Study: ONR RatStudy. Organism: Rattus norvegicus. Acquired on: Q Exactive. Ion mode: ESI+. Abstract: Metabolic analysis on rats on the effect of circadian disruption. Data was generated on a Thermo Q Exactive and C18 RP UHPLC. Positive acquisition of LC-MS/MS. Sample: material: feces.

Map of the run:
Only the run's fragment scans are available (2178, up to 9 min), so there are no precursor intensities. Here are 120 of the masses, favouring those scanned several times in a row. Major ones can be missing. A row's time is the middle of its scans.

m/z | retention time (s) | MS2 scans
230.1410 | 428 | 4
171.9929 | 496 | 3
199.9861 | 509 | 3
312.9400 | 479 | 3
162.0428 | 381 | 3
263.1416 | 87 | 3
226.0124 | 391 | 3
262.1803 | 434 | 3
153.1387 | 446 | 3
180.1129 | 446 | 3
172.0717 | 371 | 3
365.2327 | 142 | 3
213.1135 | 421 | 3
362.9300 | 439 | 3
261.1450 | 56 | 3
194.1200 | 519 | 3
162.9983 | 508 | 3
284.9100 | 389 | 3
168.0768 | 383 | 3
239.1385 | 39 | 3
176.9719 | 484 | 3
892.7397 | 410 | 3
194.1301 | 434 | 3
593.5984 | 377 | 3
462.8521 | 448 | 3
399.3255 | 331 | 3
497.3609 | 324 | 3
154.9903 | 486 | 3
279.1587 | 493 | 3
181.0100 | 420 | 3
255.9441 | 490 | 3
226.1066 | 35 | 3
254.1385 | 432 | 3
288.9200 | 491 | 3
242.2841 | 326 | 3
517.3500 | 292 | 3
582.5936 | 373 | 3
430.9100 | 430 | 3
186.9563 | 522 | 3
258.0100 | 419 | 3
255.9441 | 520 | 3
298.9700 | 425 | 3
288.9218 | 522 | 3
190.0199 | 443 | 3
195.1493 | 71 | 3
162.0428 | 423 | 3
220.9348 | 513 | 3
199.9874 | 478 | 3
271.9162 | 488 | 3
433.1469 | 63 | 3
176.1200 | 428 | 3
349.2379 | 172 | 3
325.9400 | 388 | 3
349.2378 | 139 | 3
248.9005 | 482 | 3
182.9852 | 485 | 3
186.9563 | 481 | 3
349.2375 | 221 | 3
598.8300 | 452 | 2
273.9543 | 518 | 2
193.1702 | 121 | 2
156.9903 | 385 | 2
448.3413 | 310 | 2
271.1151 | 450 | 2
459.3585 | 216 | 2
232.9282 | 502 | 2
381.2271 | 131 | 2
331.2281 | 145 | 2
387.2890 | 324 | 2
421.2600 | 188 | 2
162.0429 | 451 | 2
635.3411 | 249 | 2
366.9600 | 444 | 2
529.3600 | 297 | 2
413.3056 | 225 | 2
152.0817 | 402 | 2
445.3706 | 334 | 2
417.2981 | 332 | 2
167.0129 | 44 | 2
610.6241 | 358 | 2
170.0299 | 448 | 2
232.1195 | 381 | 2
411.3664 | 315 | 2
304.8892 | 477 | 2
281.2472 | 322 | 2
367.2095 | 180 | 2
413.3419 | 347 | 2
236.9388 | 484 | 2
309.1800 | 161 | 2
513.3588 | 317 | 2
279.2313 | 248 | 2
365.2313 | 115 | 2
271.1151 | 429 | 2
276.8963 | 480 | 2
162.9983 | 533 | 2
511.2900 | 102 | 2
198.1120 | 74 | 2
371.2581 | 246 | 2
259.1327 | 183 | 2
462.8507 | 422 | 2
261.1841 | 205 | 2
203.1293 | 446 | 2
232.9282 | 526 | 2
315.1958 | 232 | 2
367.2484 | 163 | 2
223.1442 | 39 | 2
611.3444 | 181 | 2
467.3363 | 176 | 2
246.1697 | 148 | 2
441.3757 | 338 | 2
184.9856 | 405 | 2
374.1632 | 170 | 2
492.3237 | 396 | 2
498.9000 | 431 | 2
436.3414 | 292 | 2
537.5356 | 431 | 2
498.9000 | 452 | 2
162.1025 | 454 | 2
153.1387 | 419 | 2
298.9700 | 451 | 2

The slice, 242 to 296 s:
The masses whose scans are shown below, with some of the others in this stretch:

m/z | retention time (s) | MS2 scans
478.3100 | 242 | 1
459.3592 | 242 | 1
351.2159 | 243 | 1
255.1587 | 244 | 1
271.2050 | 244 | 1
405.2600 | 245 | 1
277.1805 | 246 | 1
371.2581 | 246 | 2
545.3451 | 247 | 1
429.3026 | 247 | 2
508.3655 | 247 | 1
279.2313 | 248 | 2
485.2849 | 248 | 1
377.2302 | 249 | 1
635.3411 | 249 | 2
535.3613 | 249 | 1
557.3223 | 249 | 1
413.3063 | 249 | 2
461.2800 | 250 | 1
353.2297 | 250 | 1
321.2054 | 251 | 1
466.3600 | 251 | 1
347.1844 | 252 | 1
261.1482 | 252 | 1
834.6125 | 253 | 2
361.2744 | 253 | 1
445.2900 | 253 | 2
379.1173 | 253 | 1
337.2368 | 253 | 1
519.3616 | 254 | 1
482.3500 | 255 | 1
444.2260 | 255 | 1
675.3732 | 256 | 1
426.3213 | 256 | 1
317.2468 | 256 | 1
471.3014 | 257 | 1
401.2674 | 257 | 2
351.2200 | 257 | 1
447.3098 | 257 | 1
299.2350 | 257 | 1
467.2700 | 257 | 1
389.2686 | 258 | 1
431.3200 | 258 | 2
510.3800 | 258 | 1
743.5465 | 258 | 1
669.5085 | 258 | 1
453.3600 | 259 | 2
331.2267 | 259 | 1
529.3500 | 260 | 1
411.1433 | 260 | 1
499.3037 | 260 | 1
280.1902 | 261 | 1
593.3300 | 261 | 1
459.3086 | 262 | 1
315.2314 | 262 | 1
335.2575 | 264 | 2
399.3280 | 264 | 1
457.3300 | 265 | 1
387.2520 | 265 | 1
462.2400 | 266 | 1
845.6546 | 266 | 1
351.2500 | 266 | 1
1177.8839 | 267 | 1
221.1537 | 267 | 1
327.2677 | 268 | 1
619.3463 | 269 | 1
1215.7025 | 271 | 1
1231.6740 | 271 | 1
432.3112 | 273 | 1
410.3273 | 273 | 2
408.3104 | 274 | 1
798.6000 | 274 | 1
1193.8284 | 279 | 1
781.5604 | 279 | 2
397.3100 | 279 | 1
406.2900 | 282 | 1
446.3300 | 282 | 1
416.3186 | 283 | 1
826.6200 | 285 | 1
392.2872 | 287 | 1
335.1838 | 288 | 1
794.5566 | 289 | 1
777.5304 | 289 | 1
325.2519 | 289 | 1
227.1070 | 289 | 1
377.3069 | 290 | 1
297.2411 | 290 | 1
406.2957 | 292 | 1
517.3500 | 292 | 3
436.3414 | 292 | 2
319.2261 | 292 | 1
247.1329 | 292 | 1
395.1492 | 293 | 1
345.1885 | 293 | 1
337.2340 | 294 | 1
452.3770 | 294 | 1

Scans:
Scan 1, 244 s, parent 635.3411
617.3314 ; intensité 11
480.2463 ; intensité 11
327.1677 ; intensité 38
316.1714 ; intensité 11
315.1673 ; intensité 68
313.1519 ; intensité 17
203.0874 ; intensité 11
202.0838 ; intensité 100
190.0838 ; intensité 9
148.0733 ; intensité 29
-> Ion formula probably C33H48N4NaO7+.
Peak assignments:
  m/z 617.3314 C33H46N4NaO6+
  m/z 202.0838 C10H13NNaO2+
  m/z 190.0838 C9H13NNaO2+
  m/z 148.0733 C7H11NNaO+

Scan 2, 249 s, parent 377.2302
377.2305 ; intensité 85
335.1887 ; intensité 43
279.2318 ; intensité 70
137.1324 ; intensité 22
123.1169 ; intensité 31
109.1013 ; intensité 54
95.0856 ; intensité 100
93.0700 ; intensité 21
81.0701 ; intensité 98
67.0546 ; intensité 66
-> Ion formula probably C22H33O5+. This scan alone may not settle the call.
Peak assignments:
  m/z 377.2305 C22H33O5+ (precursor)
  m/z 279.2318 C18H31O2+
  m/z 137.1324 C10H17+
  m/z 123.1169 C9H15+
  m/z 109.1013 C8H13+
  m/z 95.0856 C7H11+
  m/z 93.0700 C7H9+
  m/z 81.0701 C6H9+
  m/z 67.0546 C5H7+

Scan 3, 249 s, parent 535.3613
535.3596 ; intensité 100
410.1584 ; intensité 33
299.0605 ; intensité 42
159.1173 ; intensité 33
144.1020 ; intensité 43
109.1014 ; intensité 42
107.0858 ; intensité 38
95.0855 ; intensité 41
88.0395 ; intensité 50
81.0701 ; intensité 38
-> Low-mass fragments fit 159.1173 C12H15+, 109.1014 C8H13+, 107.0858 C8H11+, 95.0855 C7H11+, 88.0395 C3H6NO2+, 81.0701 C6H9+.

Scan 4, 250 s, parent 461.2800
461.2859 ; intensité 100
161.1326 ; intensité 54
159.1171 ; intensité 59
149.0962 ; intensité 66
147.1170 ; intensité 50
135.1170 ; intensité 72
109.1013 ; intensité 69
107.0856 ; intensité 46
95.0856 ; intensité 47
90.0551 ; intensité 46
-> Low-mass fragments fit 161.1326 C12H17+, 159.1171 C12H15+, 147.1170 C11H15+, 135.1170 C10H15+, 109.1013 C8H13+, 107.0856 C8H11+, 95.0856 C7H11+, 90.0551 C3H8NO2+. Formula candidates: C29H37N2O3+ 0.23.

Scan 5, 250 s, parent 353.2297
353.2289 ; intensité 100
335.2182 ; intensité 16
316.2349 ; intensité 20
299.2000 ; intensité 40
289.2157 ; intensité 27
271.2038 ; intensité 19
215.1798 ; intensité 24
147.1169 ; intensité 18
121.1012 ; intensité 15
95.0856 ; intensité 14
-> Mass differences fit H2O to 335.2182, 3 H2O to 299.2000. Formula candidates: C20H33O5+ 0.56; C18H34NaO5+ 0.10. Assuming C20H33O5+: peaks explained: 299.2000 C20H27O2+, 289.2157 C19H29O2+, 271.2038 C19H27O+, 215.1798 C16H23+, 147.1169 C11H15+, 95.0856 C7H11+.

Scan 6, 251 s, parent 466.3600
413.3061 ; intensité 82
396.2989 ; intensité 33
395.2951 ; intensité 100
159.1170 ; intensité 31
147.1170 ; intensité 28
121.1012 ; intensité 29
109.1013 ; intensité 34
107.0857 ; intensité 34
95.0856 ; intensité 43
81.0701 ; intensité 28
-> Low-mass fragments fit 159.1170 C12H15+, 147.1170 C11H15+, 109.1013 C8H13+, 107.0857 C8H11+, 95.0856 C7H11+, 81.0701 C6H9+.

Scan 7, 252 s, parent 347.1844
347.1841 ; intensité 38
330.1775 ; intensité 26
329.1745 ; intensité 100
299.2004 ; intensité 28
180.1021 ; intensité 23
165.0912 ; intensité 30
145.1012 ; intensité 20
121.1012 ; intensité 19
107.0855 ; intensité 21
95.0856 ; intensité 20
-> The ion is C20H27O5+. This scan alone may not settle the call.
Peak assignments:
  m/z 347.1841 C20H27O5+ (precursor)
  m/z 329.1745 C20H25O4+
  m/z 165.0912 C10H13O2+
  m/z 145.1012 C11H13+
  m/z 107.0855 C8H11+
  m/z 95.0856 C7H11+

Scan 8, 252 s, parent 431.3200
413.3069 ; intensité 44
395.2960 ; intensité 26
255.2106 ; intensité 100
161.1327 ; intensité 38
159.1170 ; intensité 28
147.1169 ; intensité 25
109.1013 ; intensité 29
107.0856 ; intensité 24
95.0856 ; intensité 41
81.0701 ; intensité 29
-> Low-mass fragments fit 161.1327 C12H17+, 159.1170 C12H15+, 147.1169 C11H15+, 109.1013 C8H13+, 107.0856 C8H11+, 95.0856 C7H11+, 81.0701 C6H9+.

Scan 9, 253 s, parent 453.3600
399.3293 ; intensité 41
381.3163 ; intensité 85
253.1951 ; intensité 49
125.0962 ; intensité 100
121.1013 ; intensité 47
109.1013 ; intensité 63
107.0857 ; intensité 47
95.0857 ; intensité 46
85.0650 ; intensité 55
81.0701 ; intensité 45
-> [M+H]+ of C27H48O5; a weak lead is 5beta-Bufol, CC(CCCC(C)(O)CO)C1CCC2C3C(O)CC4CC(O)CCC4(C)C3CC(O)C12C or something close to it. Likely class: Steroids and steroid derivatives.
Peak assignments:
  m/z 381.3163 C27H41O+
  m/z 125.0962 C8H13O+
  m/z 109.1013 C8H13+
  m/z 107.0857 C8H11+
  m/z 95.0857 C7H11+
  m/z 85.0650 C5H9O+
  m/z 81.0701 C6H9+

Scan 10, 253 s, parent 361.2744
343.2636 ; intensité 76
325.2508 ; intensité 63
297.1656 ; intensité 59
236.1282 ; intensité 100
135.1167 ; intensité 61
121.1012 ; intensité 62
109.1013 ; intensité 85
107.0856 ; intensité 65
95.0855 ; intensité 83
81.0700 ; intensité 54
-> The ion is C23H37O3+. Likely class: Steroids and steroid derivatives.
Peak assignments:
  m/z 343.2636 C23H35O2+
  m/z 325.2508 C23H33O+
  m/z 135.1167 C10H15+
  m/z 109.1013 C8H13+
  m/z 107.0856 C8H11+
  m/z 95.0855 C7H11+
  m/z 81.0700 C6H9+

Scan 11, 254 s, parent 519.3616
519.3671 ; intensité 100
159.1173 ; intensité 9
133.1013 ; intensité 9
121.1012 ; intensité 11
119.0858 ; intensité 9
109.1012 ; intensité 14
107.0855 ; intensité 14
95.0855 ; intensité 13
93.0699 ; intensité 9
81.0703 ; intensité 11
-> Ion formula probably C29H52NaO6+. This scan alone may not settle the call.
Peak assignments:
  m/z 519.3671 C29H52NaO6+ (precursor)
  m/z 159.1173 C12H15+
  m/z 133.1013 C10H13+
  m/z 119.0858 C9H11+
  m/z 109.1012 C8H13+
  m/z 107.0855 C8H11+
  m/z 95.0855 C7H11+
  m/z 93.0699 C7H9+
  m/z 81.0703 C6H9+

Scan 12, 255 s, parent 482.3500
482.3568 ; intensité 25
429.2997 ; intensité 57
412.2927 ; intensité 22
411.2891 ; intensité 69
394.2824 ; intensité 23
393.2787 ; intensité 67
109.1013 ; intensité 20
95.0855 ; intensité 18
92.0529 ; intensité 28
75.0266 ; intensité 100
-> Likely formula C27H44O6 ([M+NH4]+, ion C27H48NO6+). Likely class: Steroids and steroid derivatives. This scan alone may not settle the call.
Possible structures for C27H44O6 [M+NH4]+ (probability):
  CC(CC=CC(CO)C(=O)O)C1CCC2C3C(O)CC4CC(O)CCC4(C)C3CC(O)C12C, p=19%
  CC(=CCCC(C)C1CCC2C3C(O)CC4CC(O)CC(O)C4(C)C3CC(O)C12C)C(=O)O, p=3%
  none of these, p=78%
Peak assignments:
  m/z 429.2997 C27H41O4+
  m/z 411.2891 C27H39O3+
  m/z 393.2787 C27H37O2+
  m/z 109.1013 C8H13+
  m/z 95.0855 C7H11+

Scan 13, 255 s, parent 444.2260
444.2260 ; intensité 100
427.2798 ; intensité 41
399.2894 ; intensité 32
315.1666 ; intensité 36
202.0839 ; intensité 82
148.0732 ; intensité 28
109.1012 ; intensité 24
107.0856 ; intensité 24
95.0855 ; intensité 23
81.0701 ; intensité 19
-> Ion formula probably C25H31N3NaO3+. This scan alone may not settle the call.
Peak assignments:
  m/z 444.2260 C25H31N3NaO3+ (precursor)
  m/z 315.1666 C16H24N2NaO3+
  m/z 202.0839 C10H13NNaO2+
  m/z 148.0732 C7H11NNaO+
  m/z 109.1012 C8H13+
  m/z 107.0856 C8H11+
  m/z 95.0855 C7H11+
  m/z 81.0701 C6H9+

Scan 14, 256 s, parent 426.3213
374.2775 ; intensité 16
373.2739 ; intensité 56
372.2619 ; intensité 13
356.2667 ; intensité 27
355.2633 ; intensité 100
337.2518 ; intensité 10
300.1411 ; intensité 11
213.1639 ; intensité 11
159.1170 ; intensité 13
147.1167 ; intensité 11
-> [M+NH4]+ of C24H40O5. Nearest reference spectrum cholic acid, CC(CCC(=O)O)C1CCC2C3C(O)CC4CC(O)CCC4(C)C3CC(O)C12C; the fit is partial, so an isomer is as likely. Class: Steroids and steroid derivatives.
Peak assignments:
  m/z 373.2739 C24H37O3+
  m/z 355.2633 C24H35O2+
  m/z 337.2518 C24H33O+
  m/z 213.1639 C16H21+
  m/z 159.1170 C12H15+
  m/z 147.1167 C11H15+

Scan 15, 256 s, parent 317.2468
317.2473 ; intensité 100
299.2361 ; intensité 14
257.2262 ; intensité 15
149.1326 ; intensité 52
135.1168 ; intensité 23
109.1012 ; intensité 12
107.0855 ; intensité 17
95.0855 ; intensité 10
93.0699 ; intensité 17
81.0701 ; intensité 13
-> The ion is C21H33O2+.
Peak assignments:
  m/z 317.2473 C21H33O2+ (precursor)
  m/z 299.2361 C21H31O+
  m/z 257.2262 C19H29+
  m/z 149.1326 C11H17+
  m/z 135.1168 C10H15+
  m/z 109.1012 C8H13+
  m/z 107.0855 C8H11+
  m/z 95.0855 C7H11+
  m/z 93.0699 C7H9+
  m/z 81.0701 C6H9+

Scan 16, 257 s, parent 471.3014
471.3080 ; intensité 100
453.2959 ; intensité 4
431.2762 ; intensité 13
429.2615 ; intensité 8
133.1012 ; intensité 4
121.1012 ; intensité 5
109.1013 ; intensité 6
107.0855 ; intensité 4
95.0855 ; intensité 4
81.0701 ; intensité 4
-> Low-mass fragments fit 133.1012 C10H13+, 109.1013 C8H13+, 107.0855 C8H11+, 95.0855 C7H11+, 81.0701 C6H9+.

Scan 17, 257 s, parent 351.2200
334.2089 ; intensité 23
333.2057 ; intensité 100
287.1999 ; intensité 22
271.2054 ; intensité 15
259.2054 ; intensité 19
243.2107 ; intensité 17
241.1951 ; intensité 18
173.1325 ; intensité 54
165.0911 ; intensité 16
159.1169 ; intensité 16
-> Low-mass fragments fit 173.1325 C13H17+, 159.1169 C12H15+. Formula candidates: C21H27N4O+ 0.36.

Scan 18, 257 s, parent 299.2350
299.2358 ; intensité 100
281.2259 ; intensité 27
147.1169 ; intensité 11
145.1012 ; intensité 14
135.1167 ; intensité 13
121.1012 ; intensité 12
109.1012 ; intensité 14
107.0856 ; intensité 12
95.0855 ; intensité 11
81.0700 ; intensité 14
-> The ion is C21H31O+. Likely class: Steroids and steroid derivatives.
Peak assignments:
  m/z 299.2358 C21H31O+ (precursor)
  m/z 281.2259 C21H29+
  m/z 147.1169 C11H15+
  m/z 145.1012 C11H13+
  m/z 135.1167 C10H15+
  m/z 109.1012 C8H13+
  m/z 107.0856 C8H11+
  m/z 95.0855 C7H11+
  m/z 81.0700 C6H9+

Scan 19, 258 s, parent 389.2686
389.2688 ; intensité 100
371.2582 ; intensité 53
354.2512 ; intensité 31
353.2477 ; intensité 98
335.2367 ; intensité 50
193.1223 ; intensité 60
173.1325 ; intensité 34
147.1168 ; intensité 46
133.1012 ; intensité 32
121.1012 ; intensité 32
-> The ion is C24H37O4+. Likely class: Steroids and steroid derivatives.
Peak assignments:
  m/z 389.2688 C24H37O4+ (precursor)
  m/z 371.2582 C24H35O3+
  m/z 353.2477 C24H33O2+
  m/z 335.2367 C24H31O+
  m/z 193.1223 C12H17O2+
  m/z 173.1325 C13H17+
  m/z 147.1168 C11H15+
  m/z 133.1012 C10H13+

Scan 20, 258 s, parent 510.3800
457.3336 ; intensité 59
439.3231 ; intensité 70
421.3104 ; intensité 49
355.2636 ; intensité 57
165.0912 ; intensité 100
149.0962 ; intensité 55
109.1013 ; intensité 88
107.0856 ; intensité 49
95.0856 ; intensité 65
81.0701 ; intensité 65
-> Likely formula C29H48O6 ([M+NH4]+, ion C29H52NO6+).
Peak assignments:
  m/z 457.3336 C29H45O4+
  m/z 439.3231 C29H43O3+
  m/z 421.3104 C29H41O2+
  m/z 165.0912 C10H13O2+
  m/z 149.0962 C10H13O+
  m/z 109.1013 C8H13+
  m/z 107.0856 C8H11+
  m/z 95.0856 C7H11+
  m/z 81.0701 C6H9+

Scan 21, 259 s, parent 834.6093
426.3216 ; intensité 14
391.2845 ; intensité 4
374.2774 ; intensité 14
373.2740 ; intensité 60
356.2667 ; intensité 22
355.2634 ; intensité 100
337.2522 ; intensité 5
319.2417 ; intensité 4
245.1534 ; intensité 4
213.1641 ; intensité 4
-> Elutes with scan 14, and the two masses fit one molecule, C24H40O5, as [M+NH4]+ there and [2M+NH4]+ here. That would make the ion C48H84NO10+.
Peak assignments:
  m/z 426.3216 C24H44NO5+
  m/z 373.2740 C24H37O3+
  m/z 355.2634 C24H35O2+
  m/z 337.2522 C24H33O+
  m/z 319.2417 C24H31+

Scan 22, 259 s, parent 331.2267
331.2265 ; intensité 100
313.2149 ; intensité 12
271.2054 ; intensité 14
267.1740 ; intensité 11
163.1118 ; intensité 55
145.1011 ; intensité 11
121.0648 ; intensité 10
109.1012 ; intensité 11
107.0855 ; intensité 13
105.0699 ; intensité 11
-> The ion is C21H31O3+.
Peak assignments:
  m/z 331.2265 C21H31O3+ (precursor)
  m/z 313.2149 C21H29O2+
  m/z 271.2054 C19H27O+
  m/z 267.1740 C19H23O+
  m/z 163.1118 C11H15O+
  m/z 145.1011 C11H13+
  m/z 121.0648 C8H9O+
  m/z 109.1012 C8H13+
  m/z 107.0855 C8H11+
  m/z 105.0699 C8H9+

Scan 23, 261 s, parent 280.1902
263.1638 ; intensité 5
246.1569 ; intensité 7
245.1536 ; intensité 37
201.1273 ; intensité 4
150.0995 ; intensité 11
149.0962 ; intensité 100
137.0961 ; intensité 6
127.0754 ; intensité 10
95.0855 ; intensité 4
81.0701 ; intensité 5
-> The ion is C16H26NO3+.
Peak assignments:
  m/z 263.1638 C16H23O3+
  m/z 245.1536 C16H21O2+
  m/z 149.0962 C10H13O+
  m/z 137.0961 C9H13O+
  m/z 127.0754 C7H11O2+
  m/z 81.0701 C6H9+

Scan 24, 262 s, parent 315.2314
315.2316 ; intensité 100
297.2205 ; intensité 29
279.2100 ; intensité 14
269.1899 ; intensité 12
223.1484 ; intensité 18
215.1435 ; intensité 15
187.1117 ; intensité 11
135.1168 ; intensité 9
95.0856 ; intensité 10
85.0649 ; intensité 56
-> The ion is C21H31O2+. Likely class: Steroids and steroid derivatives. This scan alone may not settle the call.
Peak assignments:
  m/z 315.2316 C21H31O2+ (precursor)
  m/z 297.2205 C21H29O+
  m/z 279.2100 C21H27+
  m/z 269.1899 C19H25O+
  m/z 215.1435 C15H19O+
  m/z 187.1117 C13H15O+
  m/z 135.1168 C10H15+
  m/z 95.0856 C7H11+
  m/z 85.0649 C5H9O+

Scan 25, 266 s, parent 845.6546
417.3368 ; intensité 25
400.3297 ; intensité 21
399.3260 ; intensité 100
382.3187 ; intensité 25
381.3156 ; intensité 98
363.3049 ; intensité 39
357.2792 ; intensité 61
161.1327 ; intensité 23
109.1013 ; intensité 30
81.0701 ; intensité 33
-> Low-mass fragments fit 161.1327 C12H17+, 109.1013 C8H13+, 81.0701 C6H9+.

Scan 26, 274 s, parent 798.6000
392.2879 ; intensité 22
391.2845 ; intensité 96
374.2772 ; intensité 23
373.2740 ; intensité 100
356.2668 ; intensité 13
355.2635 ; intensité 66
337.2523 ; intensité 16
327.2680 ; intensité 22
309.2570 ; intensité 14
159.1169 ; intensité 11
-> Low-mass fragments fit 159.1169 C12H15+.

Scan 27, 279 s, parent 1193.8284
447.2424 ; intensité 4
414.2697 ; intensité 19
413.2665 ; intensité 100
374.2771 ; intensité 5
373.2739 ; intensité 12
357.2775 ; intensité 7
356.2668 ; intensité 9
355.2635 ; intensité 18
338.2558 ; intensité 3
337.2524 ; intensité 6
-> Likely formula C30H60O11 ([2M+H]+, ion C60H121O22+). Another ion of the same compound would help confirm this.
Peak assignments:
  m/z 413.2665 C26H37O4+
  m/z 373.2739 C24H37O3+
  m/z 357.2775 C24H37O2+
  m/z 355.2635 C24H35O2+
  m/z 337.2524 C24H33O+

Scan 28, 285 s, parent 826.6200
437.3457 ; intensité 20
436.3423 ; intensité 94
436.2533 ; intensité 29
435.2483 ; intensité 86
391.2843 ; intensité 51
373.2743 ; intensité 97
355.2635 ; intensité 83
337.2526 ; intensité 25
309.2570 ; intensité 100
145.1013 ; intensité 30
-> Ion formula probably C50H84NO8+. Another ion of the same compound would help confirm this.
Peak assignments:
  m/z 436.3423 C26H46NO4+
  m/z 391.2843 C24H39O4+
  m/z 373.2743 C24H37O3+
  m/z 355.2635 C24H35O2+
  m/z 337.2526 C24H33O+
  m/z 309.2570 C23H33+
  m/z 145.1013 C11H13+

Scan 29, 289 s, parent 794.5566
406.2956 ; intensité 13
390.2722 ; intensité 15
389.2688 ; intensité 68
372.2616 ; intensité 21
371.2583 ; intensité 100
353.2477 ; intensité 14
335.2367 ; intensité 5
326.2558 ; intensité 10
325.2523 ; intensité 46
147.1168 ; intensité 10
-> [2M+NH4]+ of C24H36O4; best candidate, uncertain: 3,12-Diketocholanic acid, CC(CCC(=O)O)C1CCC2C3CCC4CC(=O)CCC4(C)C3CC(=O)C12C. Likely class: Steroids and steroid derivatives. Another ion of the same compound would help confirm this.
Peak assignments:
  m/z 406.2956 C24H40NO4+
  m/z 389.2688 C24H37O4+
  m/z 371.2583 C24H35O3+
  m/z 353.2477 C24H33O2+
  m/z 335.2367 C24H31O+
  m/z 325.2523 C23H33O+
  m/z 147.1168 C11H15+

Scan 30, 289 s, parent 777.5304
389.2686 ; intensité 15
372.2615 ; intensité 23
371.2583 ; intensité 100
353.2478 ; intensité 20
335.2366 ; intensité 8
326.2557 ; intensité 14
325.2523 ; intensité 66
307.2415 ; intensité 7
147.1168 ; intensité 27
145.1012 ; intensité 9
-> Elutes with scan 29, and together they fit one molecule, C24H36O4, as [2M+NH4]+ there and [2M+H]+ here. The ion is then C48H73O8+.
Peak assignments:
  m/z 389.2686 C24H37O4+
  m/z 371.2583 C24H35O3+
  m/z 353.2478 C24H33O2+
  m/z 335.2366 C24H31O+
  m/z 325.2523 C23H33O+
  m/z 307.2415 C23H31+
  m/z 147.1168 C11H15+
  m/z 145.1012 C11H13+

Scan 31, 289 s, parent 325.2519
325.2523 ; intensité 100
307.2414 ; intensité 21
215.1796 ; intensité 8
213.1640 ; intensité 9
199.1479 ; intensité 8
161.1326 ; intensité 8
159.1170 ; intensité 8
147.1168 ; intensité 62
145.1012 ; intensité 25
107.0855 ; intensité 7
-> The ion is C23H33O+.
Peak assignments:
  m/z 325.2523 C23H33O+ (precursor)
  m/z 307.2414 C23H31+
  m/z 215.1796 C16H23+
  m/z 213.1640 C16H21+
  m/z 199.1479 C15H19+
  m/z 161.1326 C12H17+
  m/z 159.1170 C12H15+
  m/z 147.1168 C11H15+
  m/z 145.1012 C11H13+
  m/z 107.0855 C8H11+

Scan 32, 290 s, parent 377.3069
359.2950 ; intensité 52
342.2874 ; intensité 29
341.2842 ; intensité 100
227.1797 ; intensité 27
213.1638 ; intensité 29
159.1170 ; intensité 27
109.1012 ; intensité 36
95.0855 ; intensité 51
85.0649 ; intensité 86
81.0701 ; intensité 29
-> The ion is C24H41O3+. Likely class: Steroids and steroid derivatives.
Peak assignments:
  m/z 359.2950 C24H39O2+
  m/z 341.2842 C24H37O+
  m/z 159.1170 C12H15+
  m/z 109.1012 C8H13+
  m/z 95.0855 C7H11+
  m/z 85.0649 C5H9O+
  m/z 81.0701 C6H9+

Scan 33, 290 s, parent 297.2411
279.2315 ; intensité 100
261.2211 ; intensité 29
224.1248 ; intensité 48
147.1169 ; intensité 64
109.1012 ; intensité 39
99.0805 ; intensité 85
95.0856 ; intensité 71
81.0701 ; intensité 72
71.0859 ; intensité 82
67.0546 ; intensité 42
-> The ion is C18H33O3+.
Peak assignments:
  m/z 279.2315 C18H31O2+
  m/z 261.2211 C18H29O+
  m/z 147.1169 C11H15+
  m/z 109.1012 C8H13+
  m/z 99.0805 C6H11O+
  m/z 95.0856 C7H11+
  m/z 81.0701 C6H9+
  m/z 71.0859 C5H11+
  m/z 67.0546 C5H7+

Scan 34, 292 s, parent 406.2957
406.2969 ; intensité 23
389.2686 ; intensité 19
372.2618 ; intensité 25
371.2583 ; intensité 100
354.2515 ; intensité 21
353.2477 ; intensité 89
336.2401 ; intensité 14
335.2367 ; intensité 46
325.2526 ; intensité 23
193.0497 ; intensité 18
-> Appears at about the same time as scan 29, and the two masses fit one molecule, C24H36O4, as [2M+NH4]+ there and [M+NH4]+ here. [M+NH4]+ of C24H36O4; a weak lead is 3,12-Diketocholanic acid, CC(CCC(=O)O)C1CCC2C3CCC4CC(=O)CCC4(C)C3CC(=O)C12C or something close to it. This scan alone may not settle the call.
Possible structures for C24H36O4 [M+NH4]+ (probability):
  3,12-Diketocholanic acid, CC(CCC(=O)O)C1CCC2C3CCC4CC(=O)CCC4(C)C3CC(=O)C12C, p=39%
  3,6-Diketocholanic acid, CC(CCC(=O)O)C1CCC2C3CC(=O)C4CC(=O)CCC4(C)C3CCC12C, p=5%
  none of these, p=56%
Peak assignments:
  m/z 406.2969 C24H40NO4+ (precursor)
  m/z 389.2686 C24H37O4+
  m/z 371.2583 C24H35O3+
  m/z 353.2477 C24H33O2+
  m/z 335.2367 C24H31O+
  m/z 325.2526 C23H33O+
  m/z 193.0497 C10H9O4+

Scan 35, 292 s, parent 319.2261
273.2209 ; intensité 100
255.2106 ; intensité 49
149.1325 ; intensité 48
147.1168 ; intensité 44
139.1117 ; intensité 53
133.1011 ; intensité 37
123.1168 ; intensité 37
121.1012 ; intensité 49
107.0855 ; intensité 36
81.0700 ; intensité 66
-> The ion is C20H31O3+. Likely class: Prenol lipids.
Peak assignments:
  m/z 273.2209 C19H29O+
  m/z 255.2106 C19H27+
  m/z 149.1325 C11H17+
  m/z 147.1168 C11H15+
  m/z 139.1117 C9H15O+
  m/z 133.1011 C10H13+
  m/z 123.1168 C9H15+
  m/z 107.0855 C8H11+
  m/z 81.0700 C6H9+

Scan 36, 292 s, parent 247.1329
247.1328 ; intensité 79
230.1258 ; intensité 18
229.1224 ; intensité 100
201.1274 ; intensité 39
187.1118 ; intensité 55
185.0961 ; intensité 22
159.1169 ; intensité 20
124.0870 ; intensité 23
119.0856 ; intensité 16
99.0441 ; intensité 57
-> The ion is C15H19O3+.
Peak assignments:
  m/z 247.1328 C15H19O3+ (precursor)
  m/z 229.1224 C15H17O2+
  m/z 201.1274 C14H17O+
  m/z 187.1118 C13H15O+
  m/z 185.0961 C13H13O+
  m/z 159.1169 C12H15+
  m/z 119.0856 C9H11+
  m/z 99.0441 C5H7O2+

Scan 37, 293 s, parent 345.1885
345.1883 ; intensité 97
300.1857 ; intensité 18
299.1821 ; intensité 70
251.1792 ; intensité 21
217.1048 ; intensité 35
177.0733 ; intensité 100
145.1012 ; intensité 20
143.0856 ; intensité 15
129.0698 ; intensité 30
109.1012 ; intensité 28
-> Likely formula C21H28O2S ([M+H]+, ion C21H29O2S+).
Peak assignments:
  m/z 345.1883 C21H29O2S+ (precursor)
  m/z 299.1821 C20H27S+
  m/z 251.1792 C19H23+
  m/z 217.1048 C14H17S+
  m/z 177.0733 C11H13S+
  m/z 145.1012 C11H13+
  m/z 143.0856 C11H11+
  m/z 129.0698 C10H9+
  m/z 109.1012 C8H13+

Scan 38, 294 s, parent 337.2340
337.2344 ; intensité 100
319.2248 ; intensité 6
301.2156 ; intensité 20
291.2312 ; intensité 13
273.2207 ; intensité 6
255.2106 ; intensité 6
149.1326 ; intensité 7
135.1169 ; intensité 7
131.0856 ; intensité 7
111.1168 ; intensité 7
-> Mass differences fit H2O to 319.2248. Low-mass fragments fit 135.1169 C10H15+, 131.0856 C10H11+, 111.1168 C8H15+.

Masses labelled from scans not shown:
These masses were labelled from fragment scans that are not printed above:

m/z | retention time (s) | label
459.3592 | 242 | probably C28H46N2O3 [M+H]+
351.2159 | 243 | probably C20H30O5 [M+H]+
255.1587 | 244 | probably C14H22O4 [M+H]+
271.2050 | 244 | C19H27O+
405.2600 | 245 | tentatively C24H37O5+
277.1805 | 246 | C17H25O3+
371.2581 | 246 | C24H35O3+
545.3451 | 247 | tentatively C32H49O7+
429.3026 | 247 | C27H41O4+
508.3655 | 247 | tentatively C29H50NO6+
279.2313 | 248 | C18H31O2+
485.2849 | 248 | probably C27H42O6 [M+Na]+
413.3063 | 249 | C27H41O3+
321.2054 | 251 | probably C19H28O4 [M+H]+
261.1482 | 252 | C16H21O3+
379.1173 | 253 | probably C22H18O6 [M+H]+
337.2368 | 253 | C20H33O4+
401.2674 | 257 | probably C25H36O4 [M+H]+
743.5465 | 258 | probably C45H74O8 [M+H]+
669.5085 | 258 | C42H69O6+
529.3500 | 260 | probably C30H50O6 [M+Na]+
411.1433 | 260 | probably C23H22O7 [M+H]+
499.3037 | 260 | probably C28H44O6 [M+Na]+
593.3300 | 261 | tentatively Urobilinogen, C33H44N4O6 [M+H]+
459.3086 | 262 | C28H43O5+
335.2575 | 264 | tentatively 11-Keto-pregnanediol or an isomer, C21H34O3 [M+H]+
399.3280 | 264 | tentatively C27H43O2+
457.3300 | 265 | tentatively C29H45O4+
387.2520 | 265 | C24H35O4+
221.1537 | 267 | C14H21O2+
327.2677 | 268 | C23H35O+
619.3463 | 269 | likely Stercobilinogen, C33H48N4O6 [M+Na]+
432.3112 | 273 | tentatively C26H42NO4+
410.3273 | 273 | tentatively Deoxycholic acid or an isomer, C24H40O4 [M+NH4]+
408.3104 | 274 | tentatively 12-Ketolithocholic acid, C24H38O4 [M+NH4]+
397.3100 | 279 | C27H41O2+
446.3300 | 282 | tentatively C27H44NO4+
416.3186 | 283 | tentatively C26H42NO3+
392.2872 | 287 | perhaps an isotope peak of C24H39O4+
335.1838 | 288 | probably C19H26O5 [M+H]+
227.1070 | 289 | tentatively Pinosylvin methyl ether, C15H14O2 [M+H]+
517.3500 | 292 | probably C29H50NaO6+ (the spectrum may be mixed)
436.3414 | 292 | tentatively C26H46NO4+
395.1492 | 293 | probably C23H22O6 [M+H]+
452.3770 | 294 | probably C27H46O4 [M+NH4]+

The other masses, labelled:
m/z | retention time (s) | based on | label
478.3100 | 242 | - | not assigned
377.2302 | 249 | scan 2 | tentatively C22H33O5+
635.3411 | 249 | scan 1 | tentatively C33H48N4NaO7+
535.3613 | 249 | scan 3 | not assigned
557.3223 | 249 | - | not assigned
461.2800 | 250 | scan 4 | not assigned
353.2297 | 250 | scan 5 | not assigned
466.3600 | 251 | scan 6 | not assigned
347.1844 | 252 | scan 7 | probably C20H27O5+
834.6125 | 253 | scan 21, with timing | probably [2M+NH4]+ of the molecule that gives 426.3213 (tentatively cholic acid or an isomer)
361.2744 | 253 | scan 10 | C23H37O3+
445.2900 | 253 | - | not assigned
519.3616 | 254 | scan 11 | tentatively C29H52NaO6+
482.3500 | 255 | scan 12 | probably C27H44O6 [M+NH4]+
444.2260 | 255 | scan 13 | tentatively C25H31N3NaO3+
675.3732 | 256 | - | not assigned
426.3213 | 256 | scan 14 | tentatively cholic acid or an isomer, C24H40O5 [M+NH4]+
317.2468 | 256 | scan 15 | C21H33O2+
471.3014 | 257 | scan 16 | not assigned
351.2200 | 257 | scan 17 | not assigned
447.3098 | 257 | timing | probably [M+H-H2O]+ of the molecule that gives 482.3500 (C27H44O6)
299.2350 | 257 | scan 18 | C21H31O+
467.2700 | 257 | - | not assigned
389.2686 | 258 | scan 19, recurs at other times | C24H37O4+ (perhaps background, or a peak's tail)
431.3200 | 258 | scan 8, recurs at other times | not assigned (perhaps background, or a peak's tail)
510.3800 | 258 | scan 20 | probably C29H48O6 [M+NH4]+
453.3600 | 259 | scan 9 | tentatively 5beta-Bufol or an isomer, C27H48O5 [M+H]+
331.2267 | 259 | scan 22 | C21H31O3+
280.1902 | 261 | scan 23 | C16H26NO3+
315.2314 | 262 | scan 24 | probably C21H31O2+
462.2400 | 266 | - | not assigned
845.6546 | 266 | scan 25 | not assigned
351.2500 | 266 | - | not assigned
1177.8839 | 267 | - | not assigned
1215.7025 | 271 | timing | probably [2M+Na]+ of the molecule that gives 619.3463 (likely Stercobilinogen)
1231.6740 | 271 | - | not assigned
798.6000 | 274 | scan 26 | not assigned
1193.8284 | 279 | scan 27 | probably C30H60O11 [2M+H]+
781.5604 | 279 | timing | probably [2M+H]+ of the molecule that gives 408.3104 (tentatively 12-Ketolithocholic acid)
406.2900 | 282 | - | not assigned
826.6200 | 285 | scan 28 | tentatively C50H84NO8+
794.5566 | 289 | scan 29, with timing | probably [2M+NH4]+ of the molecule that gives 406.2957 (tentatively 3,12-Diketocholanic acid or an isomer)
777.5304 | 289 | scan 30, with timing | probably [2M+H]+ of the molecule that gives 406.2957 (tentatively 3,12-Diketocholanic acid or an isomer)
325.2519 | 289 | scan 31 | C23H33O+
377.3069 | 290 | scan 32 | C24H41O3+
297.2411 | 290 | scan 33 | C18H33O3+
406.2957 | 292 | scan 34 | tentatively 3,12-Diketocholanic acid or an isomer, C24H36O4 [M+NH4]+
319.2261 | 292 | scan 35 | C20H31O3+
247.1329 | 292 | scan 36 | C15H19O3+
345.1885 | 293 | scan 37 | probably C21H28O2S [M+H]+
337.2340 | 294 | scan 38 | not assigned

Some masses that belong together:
- At 255 s, 2 masses probably come from one molecule, C27H44O6: 482.3500 [M+NH4]+ and 447.3098 [M+H-H2O]+.
- At 256 s, 2 masses probably come from one molecule, tentatively cholic acid or an isomer (C24H40O5): 426.3213 [M+NH4]+ and 834.6125 [2M+NH4]+.
- At 269 s, 2 masses probably come from one molecule, likely Stercobilinogen (C33H48N4O6): 619.3463 [M+Na]+ and 1215.7025 [2M+Na]+.
- At 274 s, 2 masses probably come from one molecule, tentatively 12-Ketolithocholic acid (C24H38O4): 408.3104 [M+NH4]+ and 781.5604 [2M+H]+.
- At 292 s, 3 masses probably come from one molecule, tentatively 3,12-Diketocholanic acid or an isomer (C24H36O4): 406.2957 [M+NH4]+, 777.5304 [2M+H]+ and 794.5566 [2M+NH4]+.